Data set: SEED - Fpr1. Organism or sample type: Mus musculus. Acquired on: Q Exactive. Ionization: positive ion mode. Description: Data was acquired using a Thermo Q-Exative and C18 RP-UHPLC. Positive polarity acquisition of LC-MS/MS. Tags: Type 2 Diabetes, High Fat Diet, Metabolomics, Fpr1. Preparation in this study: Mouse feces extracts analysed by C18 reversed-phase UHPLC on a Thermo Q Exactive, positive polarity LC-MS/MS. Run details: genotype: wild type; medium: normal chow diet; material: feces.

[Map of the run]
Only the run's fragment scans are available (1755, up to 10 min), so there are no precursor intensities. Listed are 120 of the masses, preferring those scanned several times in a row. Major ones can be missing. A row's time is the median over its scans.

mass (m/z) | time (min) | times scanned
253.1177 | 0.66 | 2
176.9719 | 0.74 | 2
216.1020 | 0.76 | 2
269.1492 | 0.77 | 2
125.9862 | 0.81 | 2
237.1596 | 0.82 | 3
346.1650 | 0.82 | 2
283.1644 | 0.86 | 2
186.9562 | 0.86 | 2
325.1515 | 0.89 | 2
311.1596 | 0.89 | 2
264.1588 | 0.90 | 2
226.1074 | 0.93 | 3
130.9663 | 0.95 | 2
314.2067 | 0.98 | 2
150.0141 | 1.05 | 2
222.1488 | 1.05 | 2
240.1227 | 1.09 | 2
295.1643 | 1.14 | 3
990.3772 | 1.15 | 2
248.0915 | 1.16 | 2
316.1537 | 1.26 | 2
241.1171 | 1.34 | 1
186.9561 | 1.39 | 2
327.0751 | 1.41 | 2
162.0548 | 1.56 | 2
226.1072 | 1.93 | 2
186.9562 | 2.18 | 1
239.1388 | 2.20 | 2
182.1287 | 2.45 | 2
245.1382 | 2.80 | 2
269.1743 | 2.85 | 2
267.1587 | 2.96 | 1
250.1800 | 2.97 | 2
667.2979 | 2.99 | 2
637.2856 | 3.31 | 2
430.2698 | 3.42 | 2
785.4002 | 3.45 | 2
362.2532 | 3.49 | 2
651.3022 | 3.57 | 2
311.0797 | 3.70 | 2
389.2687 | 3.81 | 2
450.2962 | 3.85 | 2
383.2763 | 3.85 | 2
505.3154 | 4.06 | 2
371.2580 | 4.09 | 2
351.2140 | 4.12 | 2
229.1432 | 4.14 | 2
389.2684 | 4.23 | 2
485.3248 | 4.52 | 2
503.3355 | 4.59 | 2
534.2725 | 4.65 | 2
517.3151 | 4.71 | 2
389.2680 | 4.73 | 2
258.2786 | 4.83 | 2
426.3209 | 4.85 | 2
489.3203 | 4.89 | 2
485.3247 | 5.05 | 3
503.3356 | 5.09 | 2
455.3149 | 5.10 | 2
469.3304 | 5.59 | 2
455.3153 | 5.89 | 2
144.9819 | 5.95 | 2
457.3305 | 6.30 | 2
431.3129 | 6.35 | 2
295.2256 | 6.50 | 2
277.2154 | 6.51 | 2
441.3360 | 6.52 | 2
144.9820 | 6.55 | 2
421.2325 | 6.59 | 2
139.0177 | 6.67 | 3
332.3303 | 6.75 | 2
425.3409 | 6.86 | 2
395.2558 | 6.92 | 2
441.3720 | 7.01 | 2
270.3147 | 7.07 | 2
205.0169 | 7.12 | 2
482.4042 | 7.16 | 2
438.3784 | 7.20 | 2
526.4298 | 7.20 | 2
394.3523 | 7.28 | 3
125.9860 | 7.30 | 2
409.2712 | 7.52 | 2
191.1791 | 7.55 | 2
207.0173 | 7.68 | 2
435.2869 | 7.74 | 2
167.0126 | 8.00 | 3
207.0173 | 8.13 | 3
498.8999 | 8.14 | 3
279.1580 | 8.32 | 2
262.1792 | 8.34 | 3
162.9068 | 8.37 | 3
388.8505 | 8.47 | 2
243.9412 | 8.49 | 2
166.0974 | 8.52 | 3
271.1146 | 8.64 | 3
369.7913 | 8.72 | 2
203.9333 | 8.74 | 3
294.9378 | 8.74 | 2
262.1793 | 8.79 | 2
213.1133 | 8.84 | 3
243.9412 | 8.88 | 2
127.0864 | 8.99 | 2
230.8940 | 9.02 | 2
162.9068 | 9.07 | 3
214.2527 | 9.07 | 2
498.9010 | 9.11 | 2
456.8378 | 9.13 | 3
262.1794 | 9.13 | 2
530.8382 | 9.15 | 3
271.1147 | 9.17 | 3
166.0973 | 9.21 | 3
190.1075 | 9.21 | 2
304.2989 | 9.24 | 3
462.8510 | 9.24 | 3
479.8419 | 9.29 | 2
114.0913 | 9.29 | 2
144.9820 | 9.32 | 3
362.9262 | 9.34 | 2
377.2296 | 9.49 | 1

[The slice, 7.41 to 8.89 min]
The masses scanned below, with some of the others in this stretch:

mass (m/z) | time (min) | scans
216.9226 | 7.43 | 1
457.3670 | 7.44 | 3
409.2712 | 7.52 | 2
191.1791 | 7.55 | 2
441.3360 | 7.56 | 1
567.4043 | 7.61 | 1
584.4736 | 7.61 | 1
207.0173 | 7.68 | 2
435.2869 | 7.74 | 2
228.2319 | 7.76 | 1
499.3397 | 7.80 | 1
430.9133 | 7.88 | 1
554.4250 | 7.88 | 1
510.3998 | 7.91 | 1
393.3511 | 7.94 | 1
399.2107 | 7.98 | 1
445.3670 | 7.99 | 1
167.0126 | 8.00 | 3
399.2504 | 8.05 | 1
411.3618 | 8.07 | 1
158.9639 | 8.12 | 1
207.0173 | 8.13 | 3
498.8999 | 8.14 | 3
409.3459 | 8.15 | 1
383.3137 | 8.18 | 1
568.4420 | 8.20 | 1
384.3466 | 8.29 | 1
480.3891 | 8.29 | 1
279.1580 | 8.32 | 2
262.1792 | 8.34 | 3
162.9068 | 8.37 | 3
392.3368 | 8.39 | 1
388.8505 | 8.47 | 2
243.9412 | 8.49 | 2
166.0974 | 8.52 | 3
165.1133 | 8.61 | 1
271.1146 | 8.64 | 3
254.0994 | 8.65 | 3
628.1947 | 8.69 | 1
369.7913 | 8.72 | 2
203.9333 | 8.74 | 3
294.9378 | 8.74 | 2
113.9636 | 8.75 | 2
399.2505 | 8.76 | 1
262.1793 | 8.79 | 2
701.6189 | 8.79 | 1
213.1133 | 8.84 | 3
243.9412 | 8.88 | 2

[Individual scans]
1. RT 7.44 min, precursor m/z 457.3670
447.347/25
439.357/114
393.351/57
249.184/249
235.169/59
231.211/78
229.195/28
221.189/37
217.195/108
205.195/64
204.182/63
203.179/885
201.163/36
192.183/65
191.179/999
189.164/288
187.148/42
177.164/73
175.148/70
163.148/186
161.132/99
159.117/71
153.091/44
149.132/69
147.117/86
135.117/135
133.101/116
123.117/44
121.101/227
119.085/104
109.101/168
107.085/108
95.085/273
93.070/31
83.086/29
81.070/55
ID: Ion C30H49O3+, likely [M+H]+ of C30H48O3; structure open.
Annotated peaks:
439.357 C30H47O2+ (H2O lost)
393.351 C29H45+ (CH2O2 + H2O lost)
249.184 C16H25O2+
235.169 C15H23O2+
231.211 C17H27+
217.195 C16H25+
205.195 C15H25+
203.179 C15H23+
191.179 C14H23+
189.164 C14H21+
187.148 C14H19+
177.164 C13H21+
175.148 C13H19+
163.148 C12H19+
161.132 C12H17+
159.117 C12H15+
153.091 C9H13O2+
149.132 C11H17+
147.117 C11H15+
135.117 C10H15+
133.101 C10H13+
123.117 C9H15+
121.101 C9H13+
119.085 C9H11+
109.101 C8H13+
107.085 C8H11+
95.085 C7H11+
81.070 C6H9+

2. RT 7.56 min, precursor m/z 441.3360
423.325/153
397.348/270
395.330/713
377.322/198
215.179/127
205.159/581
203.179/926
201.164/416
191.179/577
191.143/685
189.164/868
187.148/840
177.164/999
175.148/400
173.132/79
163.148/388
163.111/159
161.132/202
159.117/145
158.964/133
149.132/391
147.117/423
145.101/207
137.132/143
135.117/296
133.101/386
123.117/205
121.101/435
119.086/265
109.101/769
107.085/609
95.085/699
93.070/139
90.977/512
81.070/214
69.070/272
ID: Level 3: related to the [M+H-H2O]+ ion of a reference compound, C=C(C)C1CCC2(C(=O)O)CCC3(C)C(CCC4C5(C)CCC(=O)C(C)(C)C5C(O)CC43C)C12, with -C (-12.0000 Da). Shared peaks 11, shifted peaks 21. Ion formula C29H45O3+. The scaffold is a hypothesis.
Annotated peaks:
395.330 C28H43O+ (CH2O2 lost)
215.179 C16H23+
205.159 C14H21O+
203.179 C15H23+
201.164 C15H21+
191.179 C14H23+
189.164 C14H21+
187.148 C14H19+
177.164 C13H21+
175.148 C13H19+
173.132 C13H17+
163.148 C12H19+
161.132 C12H17+
159.117 C12H15+
149.132 C11H17+
147.117 C11H15+
145.101 C11H13+
137.132 C10H17+
135.117 C10H15+
133.101 C10H13+
123.117 C9H15+
121.101 C9H13+
119.086 C9H11+
109.101 C8H13+
107.085 C8H11+
95.085 C7H11+
93.070 C7H9+
81.070 C6H9+
69.070 C5H9+

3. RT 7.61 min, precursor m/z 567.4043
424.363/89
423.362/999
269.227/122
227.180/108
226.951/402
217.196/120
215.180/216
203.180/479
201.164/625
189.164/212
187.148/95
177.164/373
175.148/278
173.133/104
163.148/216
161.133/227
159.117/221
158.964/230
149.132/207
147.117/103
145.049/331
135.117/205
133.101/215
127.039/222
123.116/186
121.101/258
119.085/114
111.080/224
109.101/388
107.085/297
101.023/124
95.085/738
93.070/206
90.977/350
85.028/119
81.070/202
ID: Composition C36H55O5+; not identified further.
Annotated peaks:
423.362 C30H47O+
269.227 C20H29+
227.180 C17H23+
217.196 C16H25+
215.180 C16H23+
203.180 C15H23+
201.164 C15H21+
189.164 C14H21+
187.148 C14H19+
177.164 C13H21+
175.148 C13H19+
173.133 C13H17+
163.148 C12H19+
161.133 C12H17+
159.117 C12H15+
149.132 C11H17+
147.117 C11H15+
145.049 C6H9O4+
135.117 C10H15+
133.101 C10H13+
127.039 C6H7O3+
123.116 C9H15+
121.101 C9H13+
119.085 C9H11+
111.080 C7H11O+
109.101 C8H13+
107.085 C8H11+
101.023 C4H5O3+
95.085 C7H11+
93.070 C7H9+
85.028 C4H5O2+
81.070 C6H9+

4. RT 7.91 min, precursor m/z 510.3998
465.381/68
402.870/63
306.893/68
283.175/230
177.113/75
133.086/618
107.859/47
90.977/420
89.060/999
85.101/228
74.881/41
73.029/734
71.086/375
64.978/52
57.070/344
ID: Ion C26H56NO8+, likely [M+NH4]+ of C26H52O8; structure open. Likely class: Carboxylic acids and derivatives.
Annotated peaks:
465.381 C25H53O7+ (CH3NO lost)
283.175 C12H27O7+
177.113 C8H17O4+
133.086 C6H13O3+
89.060 C4H9O2+
85.101 C6H13+
73.029 C3H5O2+
71.086 C5H11+
57.070 C4H9+
Chance of each structure for C26H52O8 [M+NH4]+:
CCCCCCCCCCCCCOCCOCCOCCOCCOCCOCCOC=O (in silico) (5%)
CCCCCCCCCCCCCC(=O)OCCOCCOCCOCCOCCOCCO (5%)
none of these (90%)

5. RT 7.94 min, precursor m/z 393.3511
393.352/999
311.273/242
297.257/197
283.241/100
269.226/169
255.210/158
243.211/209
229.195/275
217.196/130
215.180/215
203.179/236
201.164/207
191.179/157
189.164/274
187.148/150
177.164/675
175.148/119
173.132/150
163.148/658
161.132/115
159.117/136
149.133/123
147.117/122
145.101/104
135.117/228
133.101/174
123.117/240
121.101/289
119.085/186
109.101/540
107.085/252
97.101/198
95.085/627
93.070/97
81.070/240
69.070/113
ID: Composition C29H45+; not identified further.
Annotated peaks:
393.352 precursor
311.273 C23H35+ (C6H10 lost)
297.257 C22H33+ (C7H12 lost)
283.241 C21H31+
269.226 C20H29+
255.210 C19H27+
243.211 C18H27+
229.195 C17H25+
217.196 C16H25+
215.180 C16H23+
203.179 C15H23+
201.164 C15H21+
191.179 C14H23+
189.164 C14H21+
187.148 C14H19+
177.164 C13H21+
175.148 C13H19+
173.132 C13H17+
163.148 C12H19+
161.132 C12H17+
159.117 C12H15+
149.133 C11H17+
147.117 C11H15+
145.101 C11H13+
135.117 C10H15+
133.101 C10H13+
123.117 C9H15+
121.101 C9H13+
119.085 C9H11+
109.101 C8H13+
107.085 C8H11+
97.101 C7H13+
95.085 C7H11+
93.070 C7H9+
81.070 C6H9+
69.070 C5H9+

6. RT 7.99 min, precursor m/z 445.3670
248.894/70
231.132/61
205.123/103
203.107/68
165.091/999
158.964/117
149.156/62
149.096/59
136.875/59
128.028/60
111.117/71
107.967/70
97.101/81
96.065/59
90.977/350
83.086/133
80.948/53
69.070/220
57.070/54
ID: Composition C29H49O3+; not identified further.
Annotated peaks:
205.123 C13H17O2+
203.107 C13H15O2+
165.091 C10H13O2+
149.096 C10H13O+
111.117 C8H15+
97.101 C7H13+
83.086 C6H11+
69.070 C5H9+
57.070 C4H9+
Chance of each structure for C29H48O3 [M+H]+:
Cc1c(C)c2c(c(C)c1O)CC(=O)C(C)(CCCC(C)CCCC(C)CCCC(C)C)O2 (13%)
Cc1c(C)c2c(c(C)c1O)CCC(C)(CCCC(C)CCCC(C)CCCC1(C)CO1)O2 (in silico) (3%)
none of these (84%)

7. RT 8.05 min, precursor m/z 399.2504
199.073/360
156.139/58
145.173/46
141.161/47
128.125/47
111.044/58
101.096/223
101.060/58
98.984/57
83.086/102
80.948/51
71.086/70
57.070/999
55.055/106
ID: C18H39O7P, [M+H]+: Tri(butoxyethyl)phosphate or an isomer (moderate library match). O(CCCC)CCOP(=O)(OCCOCCCC)OCCOCCCC.
Annotated peaks:
199.073 C6H16O5P+
101.096 C6H13O+
98.984 H4O4P+
83.086 C6H11+
57.070 C4H9+
55.055 C4H7+

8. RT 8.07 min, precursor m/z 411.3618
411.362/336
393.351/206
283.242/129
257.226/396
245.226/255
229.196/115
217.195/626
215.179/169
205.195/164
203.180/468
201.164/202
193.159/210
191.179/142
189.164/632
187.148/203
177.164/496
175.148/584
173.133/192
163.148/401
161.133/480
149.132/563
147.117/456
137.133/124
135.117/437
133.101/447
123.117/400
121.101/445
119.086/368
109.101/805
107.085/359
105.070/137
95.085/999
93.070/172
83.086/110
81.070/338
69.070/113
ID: Level 3: related to the [M+H-H2O]+ ion of Beta-Boswellic acid, CC1CCC2(C)CCC3(C)C(=CCC4C5(C)CCC(O)C(C)(C(=O)O)C5CCC43C)C2C1C, with -CO (-27.9949 Da). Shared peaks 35, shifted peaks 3. That gives C29H47O+. The link is tentative.
Annotated peaks:
411.362 precursor
245.226 C18H29+
217.195 C16H25+
215.179 C16H23+
205.195 C15H25+
203.180 C15H23+
201.164 C15H21+
193.159 C13H21O+
191.179 C14H23+
189.164 C14H21+
187.148 C14H19+
177.164 C13H21+
175.148 C13H19+
173.133 C13H17+
163.148 C12H19+
161.133 C12H17+
149.132 C11H17+
147.117 C11H15+
137.133 C10H17+
135.117 C10H15+
133.101 C10H13+
123.117 C9H15+
121.101 C9H13+
119.086 C9H11+
109.101 C8H13+
107.085 C8H11+
105.070 C8H9+
95.085 C7H11+
93.070 C7H9+
83.086 C6H11+
81.070 C6H9+
69.070 C5H9+

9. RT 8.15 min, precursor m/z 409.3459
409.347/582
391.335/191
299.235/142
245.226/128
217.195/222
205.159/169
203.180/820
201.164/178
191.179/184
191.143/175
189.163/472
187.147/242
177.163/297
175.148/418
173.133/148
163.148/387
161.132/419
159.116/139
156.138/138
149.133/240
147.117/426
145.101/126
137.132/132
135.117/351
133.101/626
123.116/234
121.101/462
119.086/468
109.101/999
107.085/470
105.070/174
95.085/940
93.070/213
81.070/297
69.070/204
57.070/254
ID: Composition C29H45O+; not identified further.
Annotated peaks:
409.347 precursor
391.335 C29H43+ (H2O lost)
299.235 C21H31O+
245.226 C18H29+
217.195 C16H25+
205.159 C14H21O+
203.180 C15H23+
201.164 C15H21+
191.179 C14H23+
191.143 C13H19O+
189.163 C14H21+
187.147 C14H19+
177.163 C13H21+
175.148 C13H19+
173.133 C13H17+
163.148 C12H19+
161.132 C12H17+
159.116 C12H15+
149.133 C11H17+
147.117 C11H15+
145.101 C11H13+
137.132 C10H17+
135.117 C10H15+
133.101 C10H13+
123.116 C9H15+
121.101 C9H13+
119.086 C9H11+
109.101 C8H13+
107.085 C8H11+
105.070 C8H9+
95.085 C7H11+
93.070 C7H9+
81.070 C6H9+
69.070 C5H9+
57.070 C4H9+
Chance of each structure for C29H44O [M+H]+:
24-Norursa-3,12-dien-11-one, CC1=CCCC2(C)C1CCC1(C)C2C(=O)C=C2C3C(C)C(C)CCC3(C)CCC21C (15%)
CC1(C)CCC2=C(C1)C1=CCC3C4(C)CCC(=O)C(C)(C)C4CCC3(C)C1(C)CC2 (in silico) (3%)
none of these (82%)

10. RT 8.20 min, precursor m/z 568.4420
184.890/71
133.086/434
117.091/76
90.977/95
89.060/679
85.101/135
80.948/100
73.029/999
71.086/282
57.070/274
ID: Ion C29H62NO9+, likely [M+NH4]+ of C29H58O9; structure open. Likely class: Carboxylic acids and derivatives.
Annotated peaks:
133.086 C6H13O3+
117.091 C6H13O2+
89.060 C4H9O2+
85.101 C6H13+
73.029 C3H5O2+
71.086 C5H11+
57.070 C4H9+

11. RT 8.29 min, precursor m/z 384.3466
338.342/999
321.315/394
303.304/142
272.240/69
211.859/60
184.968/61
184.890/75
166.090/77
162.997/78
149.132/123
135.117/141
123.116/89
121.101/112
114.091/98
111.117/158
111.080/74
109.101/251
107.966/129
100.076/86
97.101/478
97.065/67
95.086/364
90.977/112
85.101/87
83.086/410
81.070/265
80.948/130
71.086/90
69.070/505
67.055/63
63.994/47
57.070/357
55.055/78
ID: Ion C23H46NO3+, likely [M+H]+ of C23H45NO3; structure open.
Annotated peaks:
338.342 C22H44NO+ (CH2O2 lost)
321.315 C22H41O+ (CH5NO2 lost)
303.304 C22H39+
149.132 C11H17+
135.117 C10H15+
123.116 C9H15+
121.101 C9H13+
114.091 C6H12NO+
111.117 C8H15+
111.080 C7H11O+
109.101 C8H13+
100.076 C5H10NO+
97.101 C7H13+
97.065 C6H9O+
95.086 C7H11+
85.101 C6H13+
83.086 C6H11+
81.070 C6H9+
71.086 C5H11+
69.070 C5H9+
67.055 C5H7+
57.070 C4H9+
55.055 C4H7+

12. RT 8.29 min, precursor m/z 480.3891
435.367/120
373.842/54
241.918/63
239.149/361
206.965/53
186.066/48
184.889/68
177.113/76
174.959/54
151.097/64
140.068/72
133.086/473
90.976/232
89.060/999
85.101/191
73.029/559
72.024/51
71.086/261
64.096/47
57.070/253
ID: Ion C25H54NO7+, likely [M+NH4]+ of C25H50O7; structure open.
Annotated peaks:
435.367 C24H51O6+ (CH3NO lost)
239.149 C10H23O6+
151.097 C6H15O4+
85.101 C6H13+
73.029 C3H5O2+
71.086 C5H11+
57.070 C4H9+
Chance of each structure for C25H50O7 [M+NH4]+:
CCCCCCCCCCCCCCOCCOCCOCCOCCOCCOC=O (in silico) (11%)
CCCCCCCCCCCCCOCCOCCOCCOCCOCCOC(C)=O (5%)
none of these (84%)

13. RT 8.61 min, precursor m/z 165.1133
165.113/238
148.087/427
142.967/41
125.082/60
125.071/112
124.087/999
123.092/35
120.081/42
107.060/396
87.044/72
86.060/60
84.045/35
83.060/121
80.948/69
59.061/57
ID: Composition C8H13N4+; not identified further.
Annotated peaks:
165.113 precursor
148.087 C8H10N3+ (NH3 lost)
125.082 C5H9N4+ (C3H4 lost)
124.087 C6H10N3+ (C2H3N lost)
107.060 C6H7N2+ (C2H6N2 lost)
83.060 C4H7N2+ (C4H6N2 lost)
59.061 C2H7N2+

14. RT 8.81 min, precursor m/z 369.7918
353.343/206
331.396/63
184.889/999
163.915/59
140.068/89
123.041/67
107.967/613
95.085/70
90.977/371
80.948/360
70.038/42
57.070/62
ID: Likely inorganic or metal-containing ion.

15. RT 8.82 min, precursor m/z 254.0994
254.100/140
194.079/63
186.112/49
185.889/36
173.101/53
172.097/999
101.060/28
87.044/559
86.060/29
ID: Tentatively 2-[acetyl(2-acetyloxyethyl)amino]ethyl acetate, CC(=O)OCCN(CCOC(C)=O)C(C)=O (C10H17NO5, [M+Na]+). Likely class: Carboxylic acids and derivatives.
Annotated peaks:
254.100 precursor
194.079 C8H13NNaO3+ (C2H4O2 lost)
186.112 C9H16NO3+ (CHNaO2 lost)
172.097 C8H14NO3+ (C2H3NaO2 lost)
87.044 C4H7O2+
Chance of each structure for C10H17NO5 [M+Na]+:
2-[acetyl(2-acetyloxyethyl)amino]ethyl acetate, CC(=O)OCCN(CCOC(C)=O)C(C)=O (65%)
none of these (35%)

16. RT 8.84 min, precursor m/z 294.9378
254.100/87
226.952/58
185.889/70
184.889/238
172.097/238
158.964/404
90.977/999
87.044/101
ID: Likely salt cluster ion.

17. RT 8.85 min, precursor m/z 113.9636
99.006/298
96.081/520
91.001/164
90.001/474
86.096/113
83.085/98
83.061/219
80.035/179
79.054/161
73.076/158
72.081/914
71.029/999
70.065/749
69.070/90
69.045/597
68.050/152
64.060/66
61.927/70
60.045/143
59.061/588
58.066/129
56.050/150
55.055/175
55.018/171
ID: Probably not a sample metabolite as such: iron adduct ion, FeC2H4NO+. A better scan would help confirm this.

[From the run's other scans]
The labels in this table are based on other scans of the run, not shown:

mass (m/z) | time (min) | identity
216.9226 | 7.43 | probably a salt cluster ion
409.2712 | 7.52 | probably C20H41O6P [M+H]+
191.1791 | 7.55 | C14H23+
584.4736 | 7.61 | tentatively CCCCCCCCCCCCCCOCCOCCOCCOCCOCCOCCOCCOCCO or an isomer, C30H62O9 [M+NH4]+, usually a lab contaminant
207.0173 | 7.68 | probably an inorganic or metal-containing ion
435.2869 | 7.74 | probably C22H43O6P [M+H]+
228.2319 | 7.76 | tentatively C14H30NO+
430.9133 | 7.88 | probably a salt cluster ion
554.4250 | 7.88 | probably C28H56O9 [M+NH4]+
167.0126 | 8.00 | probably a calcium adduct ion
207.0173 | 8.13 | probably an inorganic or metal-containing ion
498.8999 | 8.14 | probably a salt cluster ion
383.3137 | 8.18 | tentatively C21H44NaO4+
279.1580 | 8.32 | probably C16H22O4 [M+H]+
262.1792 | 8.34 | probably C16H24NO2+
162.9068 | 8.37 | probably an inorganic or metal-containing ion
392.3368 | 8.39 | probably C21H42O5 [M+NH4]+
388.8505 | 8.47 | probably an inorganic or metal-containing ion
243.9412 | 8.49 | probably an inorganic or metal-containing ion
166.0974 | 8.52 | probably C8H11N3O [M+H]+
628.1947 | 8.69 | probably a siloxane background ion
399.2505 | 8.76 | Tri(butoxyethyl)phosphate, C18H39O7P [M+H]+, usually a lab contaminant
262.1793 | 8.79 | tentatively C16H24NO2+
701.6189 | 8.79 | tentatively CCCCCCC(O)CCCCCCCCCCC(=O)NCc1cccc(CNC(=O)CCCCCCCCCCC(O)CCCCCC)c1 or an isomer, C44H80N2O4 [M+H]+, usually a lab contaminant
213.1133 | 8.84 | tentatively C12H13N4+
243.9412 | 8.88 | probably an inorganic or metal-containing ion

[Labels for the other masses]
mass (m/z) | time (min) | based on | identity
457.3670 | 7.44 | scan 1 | probably C30H48O3 [M+H]+
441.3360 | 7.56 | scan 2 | C29H45O3+
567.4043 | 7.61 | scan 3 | C36H55O5+
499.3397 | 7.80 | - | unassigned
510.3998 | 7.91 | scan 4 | probably C26H52O8 [M+NH4]+
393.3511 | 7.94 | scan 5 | C29H45+
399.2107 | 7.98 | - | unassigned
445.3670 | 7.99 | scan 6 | C29H49O3+
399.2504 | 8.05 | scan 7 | tentatively Tri(butoxyethyl)phosphate or an isomer, C18H39O7P [M+H]+, usually a lab contaminant
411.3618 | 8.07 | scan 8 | C29H47O+
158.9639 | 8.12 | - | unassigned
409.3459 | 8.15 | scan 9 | C29H45O+
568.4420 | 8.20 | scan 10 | probably C29H58O9 [M+NH4]+
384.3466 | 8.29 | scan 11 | probably C23H45NO3 [M+H]+
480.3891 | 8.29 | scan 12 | probably C25H50O7 [M+NH4]+
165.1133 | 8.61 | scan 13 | C8H13N4+
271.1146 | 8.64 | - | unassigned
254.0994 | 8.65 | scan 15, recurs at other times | tentatively 2-[acetyl(2-acetyloxyethyl)amino]ethyl acetate, C10H17NO5 [M+Na]+, usually a lab contaminant (perhaps background, or a peak's tail)
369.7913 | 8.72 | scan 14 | probably an inorganic or metal-containing ion
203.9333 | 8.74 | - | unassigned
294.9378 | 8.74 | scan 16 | probably a salt cluster ion
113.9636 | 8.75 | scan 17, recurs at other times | probably an iron adduct ion (perhaps background, or a peak's tail)